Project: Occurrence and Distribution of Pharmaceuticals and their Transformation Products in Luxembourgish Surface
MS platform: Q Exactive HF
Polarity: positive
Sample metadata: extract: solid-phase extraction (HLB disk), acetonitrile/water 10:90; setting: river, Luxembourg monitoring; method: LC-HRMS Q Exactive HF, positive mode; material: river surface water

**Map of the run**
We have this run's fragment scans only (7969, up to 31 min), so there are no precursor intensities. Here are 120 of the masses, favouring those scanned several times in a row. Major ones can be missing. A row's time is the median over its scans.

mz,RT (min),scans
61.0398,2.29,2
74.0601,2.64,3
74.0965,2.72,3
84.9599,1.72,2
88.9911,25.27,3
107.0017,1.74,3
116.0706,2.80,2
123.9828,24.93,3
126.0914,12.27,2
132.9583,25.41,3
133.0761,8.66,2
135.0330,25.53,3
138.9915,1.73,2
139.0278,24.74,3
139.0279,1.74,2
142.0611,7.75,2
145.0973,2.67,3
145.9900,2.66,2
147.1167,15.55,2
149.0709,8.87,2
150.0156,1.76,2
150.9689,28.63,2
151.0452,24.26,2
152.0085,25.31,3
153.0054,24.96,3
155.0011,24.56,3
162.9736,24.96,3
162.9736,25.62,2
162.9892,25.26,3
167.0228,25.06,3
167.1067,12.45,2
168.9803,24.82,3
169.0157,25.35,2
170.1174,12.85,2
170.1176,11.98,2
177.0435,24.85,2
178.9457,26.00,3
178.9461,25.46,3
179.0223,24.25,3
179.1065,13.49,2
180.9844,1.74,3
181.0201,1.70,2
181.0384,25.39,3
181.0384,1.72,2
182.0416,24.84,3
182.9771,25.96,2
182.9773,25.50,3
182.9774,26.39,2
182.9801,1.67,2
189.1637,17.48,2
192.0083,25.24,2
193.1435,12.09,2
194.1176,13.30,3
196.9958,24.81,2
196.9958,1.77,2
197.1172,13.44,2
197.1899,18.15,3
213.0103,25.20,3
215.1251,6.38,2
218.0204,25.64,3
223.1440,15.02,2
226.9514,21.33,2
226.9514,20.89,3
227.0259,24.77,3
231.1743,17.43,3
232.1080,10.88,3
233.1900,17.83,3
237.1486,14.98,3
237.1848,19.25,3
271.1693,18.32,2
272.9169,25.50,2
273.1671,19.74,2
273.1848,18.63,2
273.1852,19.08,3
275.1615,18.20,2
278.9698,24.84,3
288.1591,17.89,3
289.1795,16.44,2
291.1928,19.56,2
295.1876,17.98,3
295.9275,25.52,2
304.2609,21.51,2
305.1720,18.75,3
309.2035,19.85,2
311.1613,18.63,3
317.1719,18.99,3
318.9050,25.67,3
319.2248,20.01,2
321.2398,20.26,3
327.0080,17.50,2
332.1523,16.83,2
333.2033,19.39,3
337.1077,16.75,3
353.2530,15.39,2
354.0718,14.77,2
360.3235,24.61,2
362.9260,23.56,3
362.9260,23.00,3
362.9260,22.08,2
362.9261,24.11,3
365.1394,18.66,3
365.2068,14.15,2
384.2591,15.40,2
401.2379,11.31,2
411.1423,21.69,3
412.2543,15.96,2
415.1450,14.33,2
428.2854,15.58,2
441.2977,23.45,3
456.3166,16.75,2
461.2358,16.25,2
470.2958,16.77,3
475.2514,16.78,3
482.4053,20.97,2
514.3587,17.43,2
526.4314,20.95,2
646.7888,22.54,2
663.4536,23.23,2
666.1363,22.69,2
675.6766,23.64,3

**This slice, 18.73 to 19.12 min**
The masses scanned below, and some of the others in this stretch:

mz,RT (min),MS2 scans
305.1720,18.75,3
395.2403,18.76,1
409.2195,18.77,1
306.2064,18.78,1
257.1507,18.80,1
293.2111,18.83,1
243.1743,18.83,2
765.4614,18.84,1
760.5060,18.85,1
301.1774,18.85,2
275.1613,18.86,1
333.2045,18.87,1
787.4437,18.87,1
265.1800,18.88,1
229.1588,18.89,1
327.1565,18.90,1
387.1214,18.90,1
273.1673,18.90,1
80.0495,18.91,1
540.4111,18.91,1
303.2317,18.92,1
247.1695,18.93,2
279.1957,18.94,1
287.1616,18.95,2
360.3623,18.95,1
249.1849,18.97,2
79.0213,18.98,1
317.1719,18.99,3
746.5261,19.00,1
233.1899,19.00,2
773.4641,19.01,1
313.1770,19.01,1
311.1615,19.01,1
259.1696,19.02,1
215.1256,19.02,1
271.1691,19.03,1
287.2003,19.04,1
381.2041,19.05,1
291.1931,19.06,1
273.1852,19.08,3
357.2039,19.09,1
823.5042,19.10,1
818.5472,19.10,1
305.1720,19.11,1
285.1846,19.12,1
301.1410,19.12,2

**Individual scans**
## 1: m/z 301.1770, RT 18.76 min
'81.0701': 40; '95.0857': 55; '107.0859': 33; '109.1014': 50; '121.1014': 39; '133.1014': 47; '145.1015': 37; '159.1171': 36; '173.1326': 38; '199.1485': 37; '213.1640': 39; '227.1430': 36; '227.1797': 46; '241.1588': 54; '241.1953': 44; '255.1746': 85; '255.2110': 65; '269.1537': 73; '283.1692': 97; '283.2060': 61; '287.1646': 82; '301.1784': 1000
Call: Low-mass fragments fit 173.1326 C13H17+, 159.1171 C12H15+, 145.1015 C11H13+, 133.1014 C10H13+, 121.1014 C9H13+, 109.1014 C8H13+, 107.0859 C8H11+, 95.0857 C7H11+, 81.0701 C6H9+.

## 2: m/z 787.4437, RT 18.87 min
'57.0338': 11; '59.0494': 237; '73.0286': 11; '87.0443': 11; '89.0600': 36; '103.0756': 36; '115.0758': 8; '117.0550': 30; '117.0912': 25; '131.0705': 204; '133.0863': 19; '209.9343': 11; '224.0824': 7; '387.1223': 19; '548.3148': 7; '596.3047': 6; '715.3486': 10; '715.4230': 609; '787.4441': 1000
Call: Low-mass fragments fit 131.0705 C6H11O3+, 103.0756 C5H11O2+, 89.0600 C4H9O2+, 59.0494 C3H7O+.

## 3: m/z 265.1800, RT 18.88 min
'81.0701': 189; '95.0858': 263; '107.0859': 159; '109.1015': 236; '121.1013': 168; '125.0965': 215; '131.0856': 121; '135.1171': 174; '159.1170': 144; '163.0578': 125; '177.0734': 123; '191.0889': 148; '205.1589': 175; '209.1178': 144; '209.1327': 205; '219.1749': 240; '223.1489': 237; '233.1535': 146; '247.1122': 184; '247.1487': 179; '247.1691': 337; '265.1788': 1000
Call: Ion formula C16H25O3+; adduct and structure open. (p = 0.97).
Peak formulas, by exact mass:
265.1788 = precursor
247.1691 = C16H23O2+
233.1535 = C15H21O2+
219.1749 = C15H23O+
209.1178 = C12H17O3+
205.1589 = C14H21O+
159.1170 = C12H15+
135.1171 = C10H15+
131.0856 = C10H11+
125.0965 = C8H13O+
121.1013 = C9H13+
109.1015 = C8H13+
107.0859 = C8H11+
95.0858 = C7H11+
81.0701 = C6H9+

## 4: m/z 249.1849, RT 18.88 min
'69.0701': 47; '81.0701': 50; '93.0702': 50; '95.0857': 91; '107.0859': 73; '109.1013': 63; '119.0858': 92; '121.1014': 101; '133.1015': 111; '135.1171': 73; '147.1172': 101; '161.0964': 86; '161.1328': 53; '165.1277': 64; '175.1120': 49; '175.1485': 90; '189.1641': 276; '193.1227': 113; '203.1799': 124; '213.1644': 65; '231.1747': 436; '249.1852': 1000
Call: Ion formula C16H25O2+; adduct and structure open. (p = 1.00).
Peak formulas, by exact mass:
249.1852 = precursor
231.1747 = C16H23O+
213.1644 = C16H21+
203.1799 = C15H23+
193.1227 = C12H17O2+
189.1641 = C14H21+
175.1485 = C13H19+
175.1120 = C12H15O+
165.1277 = C11H17O+
161.1328 = C12H17+
161.0964 = C11H13O+
147.1172 = C11H15+
135.1171 = C10H15+
133.1015 = C10H13+
121.1014 = C9H13+
119.0858 = C9H11+
109.1013 = C8H13+
107.0859 = C8H11+
95.0857 = C7H11+
93.0702 = C7H9+
81.0701 = C6H9+
69.0701 = C5H9+

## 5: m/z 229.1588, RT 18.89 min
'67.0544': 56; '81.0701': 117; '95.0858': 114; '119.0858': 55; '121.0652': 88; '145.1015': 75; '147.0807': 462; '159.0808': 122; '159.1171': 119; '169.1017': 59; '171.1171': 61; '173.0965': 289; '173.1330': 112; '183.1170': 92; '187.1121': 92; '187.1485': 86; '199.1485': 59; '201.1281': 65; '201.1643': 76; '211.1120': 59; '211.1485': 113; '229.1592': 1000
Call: Ion formula C16H21O+; adduct and structure open. (p = 1.00).
Peak formulas, by exact mass:
229.1592 = precursor
211.1485 = C16H19+
201.1643 = C15H21+
201.1281 = C14H17O+
199.1485 = C15H19+
187.1485 = C14H19+
187.1121 = C13H15O+
183.1170 = C14H15+
173.1330 = C13H17+
173.0965 = C12H13O+
171.1171 = C13H15+
169.1017 = C13H13+
159.1171 = C12H15+
159.0808 = C11H11O+
147.0807 = C10H11O+
145.1015 = C11H13+
121.0652 = C8H9O+
119.0858 = C9H11+
95.0858 = C7H11+
81.0701 = C6H9+
67.0544 = C5H7+

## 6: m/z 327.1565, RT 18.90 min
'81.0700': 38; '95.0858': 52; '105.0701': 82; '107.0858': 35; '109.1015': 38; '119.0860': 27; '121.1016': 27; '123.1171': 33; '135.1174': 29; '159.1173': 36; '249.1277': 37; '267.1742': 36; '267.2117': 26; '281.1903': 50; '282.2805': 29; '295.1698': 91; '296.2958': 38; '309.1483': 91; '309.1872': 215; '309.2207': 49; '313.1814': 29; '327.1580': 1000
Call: C18H24NaO4+; most likely C18H24O4 as [M+Na]+. No structure assigned.

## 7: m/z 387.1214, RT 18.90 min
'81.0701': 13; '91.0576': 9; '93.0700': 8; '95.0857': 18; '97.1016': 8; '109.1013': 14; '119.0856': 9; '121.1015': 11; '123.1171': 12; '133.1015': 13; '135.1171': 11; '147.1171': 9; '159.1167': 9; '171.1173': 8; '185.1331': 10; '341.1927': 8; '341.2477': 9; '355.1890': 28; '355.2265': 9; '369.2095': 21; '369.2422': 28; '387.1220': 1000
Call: Low-mass fragments fit 171.1173 C13H15+, 159.1167 C12H15+, 147.1171 C11H15+, 135.1171 C10H15+, 133.1015 C10H13+, 123.1171 C9H15+, 121.1015 C9H13+, 119.0856 C9H11+, 109.1013 C8H13+, 97.1016 C7H13+, 95.0857 C7H11+, 93.0700 C7H9+, 81.0701 C6H9+.

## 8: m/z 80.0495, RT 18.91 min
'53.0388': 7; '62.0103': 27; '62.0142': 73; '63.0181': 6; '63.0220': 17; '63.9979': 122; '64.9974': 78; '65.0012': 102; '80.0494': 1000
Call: Best ion formula, uncertain: C5H6N+.

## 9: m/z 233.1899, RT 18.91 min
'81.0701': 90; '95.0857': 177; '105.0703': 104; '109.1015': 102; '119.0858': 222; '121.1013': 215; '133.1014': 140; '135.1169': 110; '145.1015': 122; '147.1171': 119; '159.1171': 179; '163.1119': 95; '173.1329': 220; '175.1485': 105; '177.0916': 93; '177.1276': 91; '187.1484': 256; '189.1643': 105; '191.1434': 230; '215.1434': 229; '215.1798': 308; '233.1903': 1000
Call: Ion formula C16H25O+; adduct and structure open. (p = 1.00).
Peak formulas, by exact mass:
233.1903 = precursor
215.1798 = C16H23+
191.1434 = C13H19O+
189.1643 = C14H21+
187.1484 = C14H19+
177.1276 = C12H17O+
175.1485 = C13H19+
173.1329 = C13H17+
163.1119 = C11H15O+
159.1171 = C12H15+
147.1171 = C11H15+
145.1015 = C11H13+
135.1169 = C10H15+
133.1014 = C10H13+
121.1013 = C9H13+
119.0858 = C9H11+
109.1015 = C8H13+
105.0703 = C8H9+
95.0857 = C7H11+
81.0701 = C6H9+

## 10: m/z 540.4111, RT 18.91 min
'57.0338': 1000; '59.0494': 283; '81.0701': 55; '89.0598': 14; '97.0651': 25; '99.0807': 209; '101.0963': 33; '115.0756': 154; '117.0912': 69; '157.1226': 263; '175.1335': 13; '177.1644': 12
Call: C27H58NO9+; most likely C27H54O9 as [M+NH4]+. No structure assigned. (p = 0.90). Class: Organooxygen compounds.
Possible structures for C27H54O9 [M+NH4]+ (probability):
C=CCOCC(C)OCC(C)OCC(C)OCC(C)OCC(C)OCC(C)OCC(C)OCC(C)O (in silico) 0.19
C=CCOC(C)COC(C)COC(C)COC(C)COC(C)COC(C)COC(C)COC(C)CO (in silico) 0.03
something else 0.78
Peak formulas, by exact mass:
157.1226 = C9H17O2+
117.0912 = C6H13O2+
115.0756 = C6H11O2+
99.0807 = C6H11O+
81.0701 = C6H9+
59.0494 = C3H7O+
57.0338 = C3H5O+

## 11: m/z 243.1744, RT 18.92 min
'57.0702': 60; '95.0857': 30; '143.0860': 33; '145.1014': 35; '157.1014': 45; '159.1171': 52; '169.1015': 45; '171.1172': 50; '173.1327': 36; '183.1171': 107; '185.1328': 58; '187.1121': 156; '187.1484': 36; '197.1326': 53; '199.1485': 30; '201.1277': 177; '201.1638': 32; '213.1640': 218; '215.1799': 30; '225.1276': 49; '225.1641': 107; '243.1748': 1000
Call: Ion formula C17H23O+; adduct and structure open. (p = 1.00).
Peak formulas, by exact mass:
243.1748 = precursor
225.1641 = C17H21+
215.1799 = C16H23+
213.1640 = C16H21+
201.1638 = C15H21+
201.1277 = C14H17O+
199.1485 = C15H19+
197.1326 = C15H17+
187.1484 = C14H19+
187.1121 = C13H15O+
185.1328 = C14H17+
183.1171 = C14H15+
173.1327 = C13H17+
171.1172 = C13H15+
169.1015 = C13H13+
159.1171 = C12H15+
157.1014 = C12H13+
145.1014 = C11H13+
143.0860 = C11H11+
95.0857 = C7H11+
57.0702 = C4H9+

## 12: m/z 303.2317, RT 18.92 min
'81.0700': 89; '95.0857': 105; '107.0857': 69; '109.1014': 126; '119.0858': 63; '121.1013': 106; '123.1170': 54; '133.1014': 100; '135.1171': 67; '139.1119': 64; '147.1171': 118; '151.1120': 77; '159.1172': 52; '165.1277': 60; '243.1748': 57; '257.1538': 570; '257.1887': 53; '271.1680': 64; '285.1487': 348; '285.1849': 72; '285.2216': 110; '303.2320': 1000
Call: Ion formula C20H31O2+; adduct and structure open. (p = 1.00).
Peak formulas, by exact mass:
303.2320 = precursor
285.2216 = C20H29O+
243.1748 = C17H23O+
165.1277 = C11H17O+
159.1172 = C12H15+
151.1120 = C10H15O+
147.1171 = C11H15+
139.1119 = C9H15O+
135.1171 = C10H15+
133.1014 = C10H13+
123.1170 = C9H15+
121.1013 = C9H13+
119.0858 = C9H11+
109.1014 = C8H13+
107.0857 = C8H11+
95.0857 = C7H11+
81.0700 = C6H9+

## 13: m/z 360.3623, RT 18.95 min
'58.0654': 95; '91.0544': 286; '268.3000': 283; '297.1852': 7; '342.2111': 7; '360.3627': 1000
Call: Cetalkonium, CCCCCCCCCCCCCCCC[N+](C)(C)Cc1ccccc1 or a close isomer (C25H46N, [M]+). (p = 0.97). Class: Benzene and substituted derivatives.
Peak formulas, by exact mass:
360.3627 = precursor
268.3000 = C18H38N+
91.0544 = C7H7+
58.0654 = C3H8N+

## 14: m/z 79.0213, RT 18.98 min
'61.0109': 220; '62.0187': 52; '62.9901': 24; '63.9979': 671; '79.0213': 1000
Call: Best structure, with high confidence: Dimethyl sulfoxide, C[S+](C)[O-] (C2H6OS, [M+H]+). (p = 0.90).
Possible structures for C2H6OS [M+H]+ (probability):
Dimethyl sulfoxide, C[S+](C)[O-] 0.90
something else 0.10
Peak formulas, by exact mass:
79.0213 = precursor
61.0109 = C2H5S+

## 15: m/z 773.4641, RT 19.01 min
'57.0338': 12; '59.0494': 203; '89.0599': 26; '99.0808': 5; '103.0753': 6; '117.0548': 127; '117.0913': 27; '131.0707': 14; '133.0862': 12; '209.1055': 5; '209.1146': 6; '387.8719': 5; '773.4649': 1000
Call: Low-mass fragments fit 133.0862 C6H13O3+, 131.0707 C6H11O3+, 117.0913 C6H13O2+, 117.0548 C5H9O3+, 89.0599 C4H9O2+, 59.0494 C3H7O+, 57.0338 C3H5O+.

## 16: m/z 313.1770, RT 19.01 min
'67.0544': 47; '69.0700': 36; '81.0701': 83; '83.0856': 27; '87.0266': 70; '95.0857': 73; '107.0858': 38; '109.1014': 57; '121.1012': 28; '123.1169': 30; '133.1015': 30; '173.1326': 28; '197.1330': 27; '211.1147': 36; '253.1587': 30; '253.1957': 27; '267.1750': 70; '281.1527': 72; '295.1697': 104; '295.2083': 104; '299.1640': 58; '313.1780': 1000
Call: Best ion formula, uncertain: C18H26NaO3+. Another ion of the same compound would help confirm this. (p = 0.87).
Peak formulas, by exact mass:
313.1780 = precursor
281.1527 = C17H22NaO2+
253.1587 = C18H21O+
197.1330 = C15H17+
173.1326 = C13H17+
133.1015 = C10H13+
123.1169 = C9H15+
121.1012 = C9H13+
109.1014 = C8H13+
107.0858 = C8H11+
95.0857 = C7H11+
83.0856 = C6H11+
81.0701 = C6H9+
69.0700 = C5H9+
67.0544 = C5H7+

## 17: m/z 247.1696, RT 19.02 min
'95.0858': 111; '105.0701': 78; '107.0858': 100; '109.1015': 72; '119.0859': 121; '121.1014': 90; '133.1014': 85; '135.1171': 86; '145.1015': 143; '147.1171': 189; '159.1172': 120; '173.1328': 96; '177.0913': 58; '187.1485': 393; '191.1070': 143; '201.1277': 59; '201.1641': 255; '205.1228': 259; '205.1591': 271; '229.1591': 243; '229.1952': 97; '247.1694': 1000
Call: Ion formula C16H23O2+; adduct and structure open. (p = 0.99).
Peak formulas, by exact mass:
247.1694 = precursor
229.1591 = C16H21O+
205.1591 = C14H21O+
205.1228 = C13H17O2+
201.1641 = C15H21+
201.1277 = C14H17O+
191.1070 = C12H15O2+
187.1485 = C14H19+
177.0913 = C11H13O2+
173.1328 = C13H17+
159.1172 = C12H15+
147.1171 = C11H15+
145.1015 = C11H13+
135.1171 = C10H15+
133.1014 = C10H13+
121.1014 = C9H13+
119.0859 = C9H11+
109.1015 = C8H13+
107.0858 = C8H11+
105.0701 = C8H9+
95.0858 = C7H11+

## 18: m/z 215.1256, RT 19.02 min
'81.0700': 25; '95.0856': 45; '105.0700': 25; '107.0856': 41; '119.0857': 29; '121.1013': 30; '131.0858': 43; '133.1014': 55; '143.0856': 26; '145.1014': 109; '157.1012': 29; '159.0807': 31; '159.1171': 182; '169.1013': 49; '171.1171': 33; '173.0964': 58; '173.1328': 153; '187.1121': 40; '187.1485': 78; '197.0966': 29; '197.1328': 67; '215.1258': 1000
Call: Unknown.

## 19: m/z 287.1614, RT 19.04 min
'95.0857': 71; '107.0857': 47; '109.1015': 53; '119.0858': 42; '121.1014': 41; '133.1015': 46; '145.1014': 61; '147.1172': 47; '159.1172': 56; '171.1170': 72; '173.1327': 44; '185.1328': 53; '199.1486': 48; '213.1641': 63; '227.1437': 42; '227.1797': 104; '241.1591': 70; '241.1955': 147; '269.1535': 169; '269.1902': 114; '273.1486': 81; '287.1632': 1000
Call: Best ion formula, uncertain: C16H24NaO3+. Another ion of the same compound would help confirm this. (p = 0.50).
Peak formulas, by exact mass:
287.1632 = precursor
227.1437 = C16H19O+
213.1641 = C16H21+
199.1486 = C15H19+
185.1328 = C14H17+
173.1327 = C13H17+
171.1170 = C13H15+
159.1172 = C12H15+
147.1172 = C11H15+
145.1014 = C11H13+
133.1015 = C10H13+
121.1014 = C9H13+
119.0858 = C9H11+
109.1015 = C8H13+
107.0857 = C8H11+
95.0857 = C7H11+

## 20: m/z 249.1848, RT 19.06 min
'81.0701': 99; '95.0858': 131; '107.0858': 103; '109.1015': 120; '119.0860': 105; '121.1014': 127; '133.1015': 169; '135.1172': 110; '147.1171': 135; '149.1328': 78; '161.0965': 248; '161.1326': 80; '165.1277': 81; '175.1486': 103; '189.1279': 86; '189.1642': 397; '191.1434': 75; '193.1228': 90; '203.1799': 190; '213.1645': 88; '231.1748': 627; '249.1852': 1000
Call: Ion formula C16H25O2+; adduct and structure open. (p = 1.00).
Peak formulas, by exact mass:
249.1852 = precursor
231.1748 = C16H23O+
213.1645 = C16H21+
203.1799 = C15H23+
193.1228 = C12H17O2+
191.1434 = C13H19O+
189.1642 = C14H21+
189.1279 = C13H17O+
175.1486 = C13H19+
165.1277 = C11H17O+
161.1326 = C12H17+
161.0965 = C11H13O+
149.1328 = C11H17+
147.1171 = C11H15+
135.1172 = C10H15+
133.1015 = C10H13+
121.1014 = C9H13+
119.0860 = C9H11+
109.1015 = C8H13+
107.0858 = C8H11+
95.0858 = C7H11+
81.0701 = C6H9+

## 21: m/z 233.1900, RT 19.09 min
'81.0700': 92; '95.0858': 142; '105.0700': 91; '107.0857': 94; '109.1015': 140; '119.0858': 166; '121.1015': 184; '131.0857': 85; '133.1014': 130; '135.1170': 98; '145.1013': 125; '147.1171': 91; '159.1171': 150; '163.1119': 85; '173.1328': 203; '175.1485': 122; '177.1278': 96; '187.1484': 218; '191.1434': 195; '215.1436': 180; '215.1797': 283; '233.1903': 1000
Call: Ion formula C16H25O+; adduct and structure open. (p = 1.00).
Peak formulas, by exact mass:
233.1903 = precursor
215.1797 = C16H23+
191.1434 = C13H19O+
187.1484 = C14H19+
177.1278 = C12H17O+
175.1485 = C13H19+
173.1328 = C13H17+
163.1119 = C11H15O+
159.1171 = C12H15+
147.1171 = C11H15+
145.1013 = C11H13+
135.1170 = C10H15+
133.1014 = C10H13+
131.0857 = C10H11+
121.1015 = C9H13+
119.0858 = C9H11+
109.1015 = C8H13+
107.0857 = C8H11+
105.0700 = C8H9+
95.0858 = C7H11+
81.0700 = C6H9+

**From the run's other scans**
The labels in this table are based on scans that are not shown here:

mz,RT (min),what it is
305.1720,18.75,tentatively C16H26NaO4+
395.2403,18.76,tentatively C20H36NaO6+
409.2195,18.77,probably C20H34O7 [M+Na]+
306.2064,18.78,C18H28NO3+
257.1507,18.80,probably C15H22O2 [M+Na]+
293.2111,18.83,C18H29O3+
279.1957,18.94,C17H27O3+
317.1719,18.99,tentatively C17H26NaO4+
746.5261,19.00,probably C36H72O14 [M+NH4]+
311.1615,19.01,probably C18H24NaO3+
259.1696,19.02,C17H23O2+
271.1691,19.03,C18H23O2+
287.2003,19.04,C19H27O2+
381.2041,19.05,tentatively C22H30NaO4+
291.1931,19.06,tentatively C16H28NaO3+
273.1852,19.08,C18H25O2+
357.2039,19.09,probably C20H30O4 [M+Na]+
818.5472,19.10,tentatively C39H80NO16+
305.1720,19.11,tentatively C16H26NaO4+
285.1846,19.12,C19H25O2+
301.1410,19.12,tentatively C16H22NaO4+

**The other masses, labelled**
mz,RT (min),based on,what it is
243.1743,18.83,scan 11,C17H23O+
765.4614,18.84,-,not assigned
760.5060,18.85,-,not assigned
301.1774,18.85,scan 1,not assigned
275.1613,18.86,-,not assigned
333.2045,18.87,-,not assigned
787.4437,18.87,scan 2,not assigned
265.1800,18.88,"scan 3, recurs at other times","C16H25O3+ (perhaps background, or a peak's tail)"
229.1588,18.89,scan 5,C16H21O+
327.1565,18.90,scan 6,probably C18H24O4 [M+Na]+
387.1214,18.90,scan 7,not assigned
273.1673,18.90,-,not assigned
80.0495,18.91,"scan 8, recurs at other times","tentatively C5H6N+ (perhaps background, or a peak's tail)"
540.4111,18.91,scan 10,probably C27H54O9 [M+NH4]+
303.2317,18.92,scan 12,C20H31O2+
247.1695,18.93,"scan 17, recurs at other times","C16H23O2+ (perhaps background, or a peak's tail)"
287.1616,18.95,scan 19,tentatively C16H24NaO3+
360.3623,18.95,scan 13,"Cetalkonium or an isomer, C25H46N [M]+, usually a lab contaminant"
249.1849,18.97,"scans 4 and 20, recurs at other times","C16H25O2+ (perhaps background, or a peak's tail)"
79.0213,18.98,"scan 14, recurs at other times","Dimethyl sulfoxide, C2H6OS [M+H]+, usually a lab contaminant (perhaps background, or a peak's tail)"
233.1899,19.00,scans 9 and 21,C16H25O+
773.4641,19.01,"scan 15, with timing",probably [M+2Na-H]+ of the molecule that gives 746.5261 (C36H72O14)
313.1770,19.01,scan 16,tentatively C18H26NaO3+
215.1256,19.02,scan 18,not assigned
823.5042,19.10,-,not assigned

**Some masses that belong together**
- At 19.00 min, 2 masses probably come from one molecule, C36H72O14: 746.5261 [M+NH4]+ and 773.4641 [M+2Na-H]+.